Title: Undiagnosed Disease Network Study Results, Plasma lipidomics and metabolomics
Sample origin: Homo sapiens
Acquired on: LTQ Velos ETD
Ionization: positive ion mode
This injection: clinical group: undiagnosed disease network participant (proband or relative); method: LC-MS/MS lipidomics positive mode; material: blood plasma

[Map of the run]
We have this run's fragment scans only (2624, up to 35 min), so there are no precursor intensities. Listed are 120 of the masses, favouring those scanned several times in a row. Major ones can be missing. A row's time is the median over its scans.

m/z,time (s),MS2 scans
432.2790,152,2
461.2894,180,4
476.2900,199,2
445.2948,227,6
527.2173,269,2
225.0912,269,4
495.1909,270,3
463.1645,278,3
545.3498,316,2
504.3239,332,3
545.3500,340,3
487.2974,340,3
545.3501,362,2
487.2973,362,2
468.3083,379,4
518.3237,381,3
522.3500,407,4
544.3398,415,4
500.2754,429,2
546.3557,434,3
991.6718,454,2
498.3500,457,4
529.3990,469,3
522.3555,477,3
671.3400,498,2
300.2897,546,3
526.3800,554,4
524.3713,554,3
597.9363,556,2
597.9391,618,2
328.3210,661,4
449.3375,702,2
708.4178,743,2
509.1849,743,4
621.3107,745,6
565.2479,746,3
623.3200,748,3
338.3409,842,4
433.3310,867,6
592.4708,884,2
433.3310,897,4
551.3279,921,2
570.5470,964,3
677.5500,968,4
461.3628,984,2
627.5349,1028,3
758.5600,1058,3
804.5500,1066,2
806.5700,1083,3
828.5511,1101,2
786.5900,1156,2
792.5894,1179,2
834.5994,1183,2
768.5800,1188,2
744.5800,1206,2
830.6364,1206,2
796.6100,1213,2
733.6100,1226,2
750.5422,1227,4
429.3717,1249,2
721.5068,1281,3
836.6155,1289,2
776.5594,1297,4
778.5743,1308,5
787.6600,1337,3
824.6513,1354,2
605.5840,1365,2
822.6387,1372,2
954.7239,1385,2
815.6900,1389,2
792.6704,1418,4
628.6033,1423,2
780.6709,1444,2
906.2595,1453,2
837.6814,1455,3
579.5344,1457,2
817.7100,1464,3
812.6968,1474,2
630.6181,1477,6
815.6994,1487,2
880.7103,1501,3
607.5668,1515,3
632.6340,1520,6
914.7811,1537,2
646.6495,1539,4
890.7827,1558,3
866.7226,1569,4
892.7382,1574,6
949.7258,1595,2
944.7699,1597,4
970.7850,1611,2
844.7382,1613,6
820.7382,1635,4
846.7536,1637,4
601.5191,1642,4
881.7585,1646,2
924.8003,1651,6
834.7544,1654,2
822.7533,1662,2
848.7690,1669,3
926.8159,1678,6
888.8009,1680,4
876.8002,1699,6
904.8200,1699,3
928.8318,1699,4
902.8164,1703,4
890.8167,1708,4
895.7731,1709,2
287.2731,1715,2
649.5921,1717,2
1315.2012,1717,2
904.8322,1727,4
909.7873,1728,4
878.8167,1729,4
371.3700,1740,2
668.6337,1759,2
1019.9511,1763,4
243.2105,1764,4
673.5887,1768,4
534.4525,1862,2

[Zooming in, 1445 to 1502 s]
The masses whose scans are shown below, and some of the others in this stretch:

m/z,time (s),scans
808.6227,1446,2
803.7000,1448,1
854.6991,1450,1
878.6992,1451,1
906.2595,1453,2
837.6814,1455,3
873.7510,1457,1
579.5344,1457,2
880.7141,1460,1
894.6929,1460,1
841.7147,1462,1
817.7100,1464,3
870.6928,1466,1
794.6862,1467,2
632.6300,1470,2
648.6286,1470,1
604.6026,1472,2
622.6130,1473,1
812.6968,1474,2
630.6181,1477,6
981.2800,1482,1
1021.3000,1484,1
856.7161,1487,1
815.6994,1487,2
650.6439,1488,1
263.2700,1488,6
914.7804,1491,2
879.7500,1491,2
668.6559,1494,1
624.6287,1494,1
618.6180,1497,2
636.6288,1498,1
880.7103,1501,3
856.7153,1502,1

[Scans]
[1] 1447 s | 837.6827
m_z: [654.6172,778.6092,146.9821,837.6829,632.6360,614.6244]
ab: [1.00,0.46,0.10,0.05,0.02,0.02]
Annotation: Likely the lipid SM 42:1;O2 (C47H95N2O6P, [M+Na]+).
Peak assignments:
146.9821 = C2H5NaO4P+
778.6092 = C44H86NNaO6P+ (loss of C3H9N)
837.6829 = C47H95N2NaO6P+ precursor

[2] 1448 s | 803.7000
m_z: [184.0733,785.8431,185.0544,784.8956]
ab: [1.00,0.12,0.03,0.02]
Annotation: C46H96N2O6P+; most likely C46H95N2O6P as [M+H]+. No structure assigned. Likely class: Sphingolipids.
Peak assignments:
184.0733 = C5H15NO4P+

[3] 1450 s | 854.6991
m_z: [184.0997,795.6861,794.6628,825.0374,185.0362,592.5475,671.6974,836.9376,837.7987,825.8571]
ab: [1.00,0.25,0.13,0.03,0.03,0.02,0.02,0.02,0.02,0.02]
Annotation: Ion formula probably C50H97NO7P+. A better scan would help confirm this.

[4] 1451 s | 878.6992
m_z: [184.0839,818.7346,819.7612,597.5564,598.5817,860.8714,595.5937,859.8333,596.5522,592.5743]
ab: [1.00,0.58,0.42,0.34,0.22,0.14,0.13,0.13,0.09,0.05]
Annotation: Ion formula probably C52H97NO7P+. A better scan would help confirm this.

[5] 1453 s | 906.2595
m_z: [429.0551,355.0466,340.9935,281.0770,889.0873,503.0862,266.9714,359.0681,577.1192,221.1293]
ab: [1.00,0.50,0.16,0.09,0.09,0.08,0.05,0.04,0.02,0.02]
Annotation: Reads as siloxane background ion. A better scan would help confirm this.

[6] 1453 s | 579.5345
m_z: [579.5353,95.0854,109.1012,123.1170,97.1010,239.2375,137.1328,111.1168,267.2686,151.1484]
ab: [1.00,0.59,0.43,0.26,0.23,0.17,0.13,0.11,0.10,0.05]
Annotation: Ion formula probably C37H71O4+.
Peak assignments:
95.0854 = C7H11+
97.1010 = C7H13+
109.1012 = C8H13+
111.1168 = C8H15+
123.1170 = C9H15+
137.1328 = C10H17+
151.1484 = C11H19+
239.2375 = C16H31O+
267.2686 = C18H35O+
579.5353 = C37H71O4+ precursor

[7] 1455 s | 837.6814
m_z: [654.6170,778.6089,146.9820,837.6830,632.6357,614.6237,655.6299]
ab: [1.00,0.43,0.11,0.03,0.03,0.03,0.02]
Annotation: Likely the lipid SM 42:1;O2 (C47H95N2O6P, [M+Na]+).
Peak assignments:
146.9820 = C2H5NaO4P+
778.6089 = C44H86NNaO6P+ (loss of C3H9N)
837.6830 = C47H95N2NaO6P+ precursor

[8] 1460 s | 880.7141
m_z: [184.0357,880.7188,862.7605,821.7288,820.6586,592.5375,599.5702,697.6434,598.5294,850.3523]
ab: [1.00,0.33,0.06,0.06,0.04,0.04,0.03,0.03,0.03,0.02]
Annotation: Ion formula probably C52H99NO7P+. A better scan would help confirm this.

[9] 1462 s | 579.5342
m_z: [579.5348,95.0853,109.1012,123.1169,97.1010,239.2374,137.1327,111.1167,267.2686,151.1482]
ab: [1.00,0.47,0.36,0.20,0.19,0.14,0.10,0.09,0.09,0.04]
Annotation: Composition C37H71O4+; not identified further. Likely class: Glycerolipids.
Peak assignments:
95.0853 = C7H11+
97.1010 = C7H13+
109.1012 = C8H13+
111.1167 = C8H15+
123.1169 = C9H15+
137.1327 = C10H17+
151.1482 = C11H19+
239.2374 = C16H31O+
267.2686 = C18H35O+
579.5348 = C37H71O4+ precursor

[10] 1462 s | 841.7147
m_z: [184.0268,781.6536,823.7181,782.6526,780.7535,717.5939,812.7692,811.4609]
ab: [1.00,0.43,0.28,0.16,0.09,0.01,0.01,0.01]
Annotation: Ion formula probably C49H98N2O6P+. A better scan would help confirm this.

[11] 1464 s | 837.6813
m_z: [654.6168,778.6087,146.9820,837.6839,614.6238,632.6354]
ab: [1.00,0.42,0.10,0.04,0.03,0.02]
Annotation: Likely the lipid SM 42:1;O2 (C47H95N2O6P, [M+Na]+).
Peak assignments:
146.9820 = C2H5NaO4P+
778.6087 = C44H86NNaO6P+ (loss of C3H9N)
837.6839 = C47H95N2NaO6P+ precursor

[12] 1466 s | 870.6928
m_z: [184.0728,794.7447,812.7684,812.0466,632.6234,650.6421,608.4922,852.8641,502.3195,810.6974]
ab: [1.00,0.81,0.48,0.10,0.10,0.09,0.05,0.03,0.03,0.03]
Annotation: Level 3: PC 42:2 | C50H96NO8P | [M+H]+. Sum composition; the individual chains are not resolved.
Peak assignments:
184.0728 = C5H15NO4P+

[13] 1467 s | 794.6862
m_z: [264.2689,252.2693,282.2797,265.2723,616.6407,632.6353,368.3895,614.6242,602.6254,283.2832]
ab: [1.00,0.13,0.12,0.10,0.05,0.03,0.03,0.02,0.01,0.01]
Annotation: C48H92NO7+; most likely C48H93NO8 as [M+H-H2O]+. No structure assigned. Likely class: Sphingolipids.
Peak assignments:
252.2693 = C17H34N+
264.2689 = C18H34N+
282.2797 = C18H36NO+
616.6407 = C42H82NO+ (loss of C6H10O6)

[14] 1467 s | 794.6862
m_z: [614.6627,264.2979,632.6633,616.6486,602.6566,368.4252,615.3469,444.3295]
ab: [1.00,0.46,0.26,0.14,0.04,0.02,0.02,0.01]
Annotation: Ion formula probably C48H92NO7+.

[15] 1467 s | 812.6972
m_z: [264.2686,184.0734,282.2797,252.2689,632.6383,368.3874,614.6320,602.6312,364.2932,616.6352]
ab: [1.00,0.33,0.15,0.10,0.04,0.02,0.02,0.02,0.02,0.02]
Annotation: Lipid: HexCer 18:1;O2/24:0 (C48H93NO8, [M+H]+).
Peak assignments:
252.2689 = C17H34N+
264.2686 = C18H34N+
282.2797 = C18H36NO+

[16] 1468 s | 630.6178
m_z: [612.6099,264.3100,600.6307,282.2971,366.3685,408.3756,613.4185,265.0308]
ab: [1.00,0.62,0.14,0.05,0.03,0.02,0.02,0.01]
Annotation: C42H80NO2+; most likely C42H81NO3 as [M+H-H2O]+. No structure assigned. A better scan would help confirm this.
Peak assignments:
612.6099 = C42H78NO+ (loss of H2O)

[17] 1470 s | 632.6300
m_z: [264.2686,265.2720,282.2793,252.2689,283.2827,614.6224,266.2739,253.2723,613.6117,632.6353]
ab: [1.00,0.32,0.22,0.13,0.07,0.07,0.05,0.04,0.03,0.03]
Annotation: Likely the lipid Cer 42:1;O2 (C42H83NO3, [M+H-H2O]+).
Peak assignments:
252.2689 = C17H34N+
264.2686 = C18H34N+
282.2793 = C18H36NO+
614.6224 = C42H80NO+ (loss of H2O)
632.6353 = C42H82NO2+ precursor

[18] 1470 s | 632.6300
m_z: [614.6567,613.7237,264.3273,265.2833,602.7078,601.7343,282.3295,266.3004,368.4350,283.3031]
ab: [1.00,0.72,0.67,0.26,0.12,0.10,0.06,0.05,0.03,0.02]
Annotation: Reads as inorganic or metal-containing ion. A better scan would help confirm this.

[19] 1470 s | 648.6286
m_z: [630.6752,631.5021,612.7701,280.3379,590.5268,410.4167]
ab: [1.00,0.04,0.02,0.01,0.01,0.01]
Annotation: Reads as inorganic or metal-containing ion.

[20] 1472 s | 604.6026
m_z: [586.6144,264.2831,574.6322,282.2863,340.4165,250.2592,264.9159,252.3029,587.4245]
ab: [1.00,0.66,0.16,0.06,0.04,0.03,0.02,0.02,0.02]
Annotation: Composition C40H78NO2+; not identified further. A better scan would help confirm this. Some main peaks are unassigned, so the spectrum may be mixed.

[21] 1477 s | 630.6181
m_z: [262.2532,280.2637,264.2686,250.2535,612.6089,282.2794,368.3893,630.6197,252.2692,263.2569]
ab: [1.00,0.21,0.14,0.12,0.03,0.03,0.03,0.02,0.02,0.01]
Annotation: Composition C42H80NO2+; not identified further. Likely class: Fatty Acyls.
Peak assignments:
250.2535 = C17H32N+
262.2532 = C18H32N+
264.2686 = C18H34N+
280.2637 = C18H34NO+
630.6197 = C42H80NO2+ precursor

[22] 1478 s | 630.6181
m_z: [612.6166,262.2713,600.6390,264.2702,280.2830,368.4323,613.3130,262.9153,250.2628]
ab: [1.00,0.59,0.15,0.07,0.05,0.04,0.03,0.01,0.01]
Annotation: Ion formula probably C42H80NO2+. A better scan would help confirm this.

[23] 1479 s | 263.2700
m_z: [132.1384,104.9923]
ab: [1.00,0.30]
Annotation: Ion formula probably C14H35N2O2+. A better scan would help confirm this.
Peak assignments:
132.1384 = C7H18NO+ (loss of C7H17NO)

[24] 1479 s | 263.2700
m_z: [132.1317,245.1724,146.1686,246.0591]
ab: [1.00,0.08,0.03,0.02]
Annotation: Ion formula probably C14H35N2O2+. A better scan would help confirm this.

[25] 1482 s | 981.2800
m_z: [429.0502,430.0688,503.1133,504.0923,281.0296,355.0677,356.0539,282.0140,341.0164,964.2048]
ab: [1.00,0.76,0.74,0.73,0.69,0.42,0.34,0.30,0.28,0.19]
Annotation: C45H51NNaO22+; most likely C45H51NO22 as [M+Na]+. No structure assigned. The selected precursor is its M+1 isotope peak.

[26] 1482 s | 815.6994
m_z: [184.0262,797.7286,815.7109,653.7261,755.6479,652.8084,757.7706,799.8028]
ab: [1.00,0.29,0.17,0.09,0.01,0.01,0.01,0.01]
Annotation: Ion formula probably C47H96N2O6P+.

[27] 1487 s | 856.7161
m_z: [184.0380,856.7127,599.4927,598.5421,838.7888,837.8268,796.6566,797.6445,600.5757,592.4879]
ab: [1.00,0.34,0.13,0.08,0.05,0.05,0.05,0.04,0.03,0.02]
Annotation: Ion formula probably C50H99NO7P+. A better scan would help confirm this.

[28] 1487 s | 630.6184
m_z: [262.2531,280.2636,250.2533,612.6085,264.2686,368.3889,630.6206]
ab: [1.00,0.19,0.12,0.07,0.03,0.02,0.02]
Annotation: Tentatively the lipid Cer 42:2;O2 (C42H81NO3, [M+H-H2O]+).
Peak assignments:
250.2533 = C17H32N+
262.2531 = C18H32N+
280.2636 = C18H34NO+
612.6085 = C42H78NO+ (loss of H2O)
630.6206 = C42H80NO2+ precursor

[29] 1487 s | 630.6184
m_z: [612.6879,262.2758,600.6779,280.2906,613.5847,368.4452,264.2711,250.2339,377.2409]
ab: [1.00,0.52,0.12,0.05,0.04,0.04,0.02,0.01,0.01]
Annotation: Composition C42H80NO2+; not identified further. A better scan would help confirm this. Some main peaks are unassigned, so the spectrum may be mixed.

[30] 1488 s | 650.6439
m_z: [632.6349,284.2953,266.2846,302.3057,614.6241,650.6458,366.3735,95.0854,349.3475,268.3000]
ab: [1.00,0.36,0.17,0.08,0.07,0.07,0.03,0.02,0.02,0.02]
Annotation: Tentatively the lipid Cer 42:1;O2 (C42H83NO3, [M+H]+).
Peak assignments:
266.2846 = C18H36N+
284.2953 = C18H38NO+
302.3057 = C18H40NO2+
614.6241 = C42H80NO+ (loss of 2 H2O)
632.6349 = C42H82NO2+ (loss of H2O)
650.6458 = C42H84NO3+ precursor

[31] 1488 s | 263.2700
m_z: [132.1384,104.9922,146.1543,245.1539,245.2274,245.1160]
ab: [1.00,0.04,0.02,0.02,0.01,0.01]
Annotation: Ion formula probably C14H35N2O2+.
Peak assignments:
132.1384 = C7H18NO+ (loss of C7H17NO)

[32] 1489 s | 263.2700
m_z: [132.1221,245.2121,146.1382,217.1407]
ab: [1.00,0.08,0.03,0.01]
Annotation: Ion formula probably C14H35N2O2+. A better scan would help confirm this. Some main peaks are unassigned, so the spectrum may be mixed.

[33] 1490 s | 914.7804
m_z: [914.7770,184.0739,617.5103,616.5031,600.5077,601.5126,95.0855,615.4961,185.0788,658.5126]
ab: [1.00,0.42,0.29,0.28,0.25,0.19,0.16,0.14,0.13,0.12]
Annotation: Fragments with one fitting formula: 95.0855 C7H11+.

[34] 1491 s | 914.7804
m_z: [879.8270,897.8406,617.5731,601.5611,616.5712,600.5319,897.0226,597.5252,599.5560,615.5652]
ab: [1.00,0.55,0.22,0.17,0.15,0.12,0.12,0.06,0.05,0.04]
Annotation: Ion formula probably C57H104NO7+. Another ion of the same compound would help confirm this.

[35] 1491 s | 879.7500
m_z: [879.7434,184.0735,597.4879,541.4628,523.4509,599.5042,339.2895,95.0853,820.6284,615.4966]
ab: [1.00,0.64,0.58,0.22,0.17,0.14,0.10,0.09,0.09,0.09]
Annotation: Fragments with one fitting formula: 95.0853 C7H11+.

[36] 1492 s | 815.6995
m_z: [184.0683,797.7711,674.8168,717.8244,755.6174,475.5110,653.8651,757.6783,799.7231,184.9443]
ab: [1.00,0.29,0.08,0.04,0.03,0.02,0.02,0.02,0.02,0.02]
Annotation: Composition C47H96N2O6P+; not identified further.

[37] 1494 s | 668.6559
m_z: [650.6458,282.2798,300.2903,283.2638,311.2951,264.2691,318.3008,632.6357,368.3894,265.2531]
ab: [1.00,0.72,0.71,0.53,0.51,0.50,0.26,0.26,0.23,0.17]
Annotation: Likely the lipid Cer 42:0;O3 (C42H85NO4, [M+H]+).
Peak assignments:
264.2691 = C18H34N+
265.2531 = C18H33O+
282.2798 = C18H36NO+
283.2638 = C18H35O2+
300.2903 = C18H38NO2+
311.2951 = C20H39O2+
318.3008 = C18H40NO3+
368.3894 = C24H50NO+
632.6357 = C42H82NO2+ (loss of 2 H2O)
650.6458 = C42H84NO3+ (loss of H2O)

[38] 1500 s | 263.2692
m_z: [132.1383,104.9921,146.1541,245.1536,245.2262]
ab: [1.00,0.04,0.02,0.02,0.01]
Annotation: Ion formula probably C14H35N2O2+.
Peak assignments:
132.1383 = C7H18NO+ (loss of C7H17NO)

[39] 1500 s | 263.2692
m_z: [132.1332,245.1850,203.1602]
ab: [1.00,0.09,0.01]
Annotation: Ion formula probably C14H35N2O2+. A better scan would help confirm this. Some main peaks are unassigned, so the spectrum may be mixed.

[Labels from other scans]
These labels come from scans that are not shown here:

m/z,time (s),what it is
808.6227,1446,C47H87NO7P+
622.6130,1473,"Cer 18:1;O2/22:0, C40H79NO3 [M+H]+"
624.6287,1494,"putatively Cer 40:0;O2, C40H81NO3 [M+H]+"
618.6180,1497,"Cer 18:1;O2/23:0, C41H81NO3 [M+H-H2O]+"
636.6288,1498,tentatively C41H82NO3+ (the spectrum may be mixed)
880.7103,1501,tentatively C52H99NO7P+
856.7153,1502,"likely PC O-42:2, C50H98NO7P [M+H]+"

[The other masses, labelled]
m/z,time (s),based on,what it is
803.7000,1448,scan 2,probably C46H95N2O6P [M+H]+
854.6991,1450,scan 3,tentatively C50H97NO7P+
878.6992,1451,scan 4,tentatively C52H97NO7P+
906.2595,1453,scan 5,probably a siloxane background ion
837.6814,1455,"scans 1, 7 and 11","likely SM 42:1;O2, C47H95N2O6P [M+Na]+"
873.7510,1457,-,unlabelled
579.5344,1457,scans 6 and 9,tentatively C37H71O4+
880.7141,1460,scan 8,tentatively C52H99NO7P+
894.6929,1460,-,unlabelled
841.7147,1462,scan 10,tentatively C49H98N2O6P+
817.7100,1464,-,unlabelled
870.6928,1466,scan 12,"PC 42:2, C50H96NO8P [M+H]+"
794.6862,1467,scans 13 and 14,probably C48H93NO8 [M+H-H2O]+
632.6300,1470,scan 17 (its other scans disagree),"likely Cer 42:1;O2, C42H83NO3 [M+H-H2O]+"
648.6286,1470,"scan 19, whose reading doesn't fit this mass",unlabelled
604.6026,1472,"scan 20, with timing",probably [M+H-H2O]+ of the molecule that gives 622.6130 (Cer 18:1;O2/22:0)
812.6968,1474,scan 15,"HexCer 18:1;O2/24:0, C48H93NO8 [M+H]+"
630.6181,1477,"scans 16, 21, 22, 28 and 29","tentatively Cer 42:2;O2, C42H81NO3 [M+H-H2O]+"
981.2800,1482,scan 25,perhaps an isotope peak of C45H51NNaO22+
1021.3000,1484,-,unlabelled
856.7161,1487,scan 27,tentatively C50H99NO7P+
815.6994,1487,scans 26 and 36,tentatively C47H96N2O6P+
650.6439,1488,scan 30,"tentatively Cer 42:1;O2, C42H83NO3 [M+H]+"
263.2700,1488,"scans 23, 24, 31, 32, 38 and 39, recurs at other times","tentatively C14H35N2O2+ (perhaps background, or a peak's tail)"
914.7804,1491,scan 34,tentatively C57H104NO7+
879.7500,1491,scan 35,unlabelled
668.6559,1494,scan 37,"likely Cer 42:0;O3, C42H85NO4 [M+H]+"

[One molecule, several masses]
- At 1473 s, 2 masses probably come from one molecule, Cer 18:1;O2/22:0 (C40H79NO3): 622.6130 [M+H]+ and 604.6026 [M+H-H2O]+.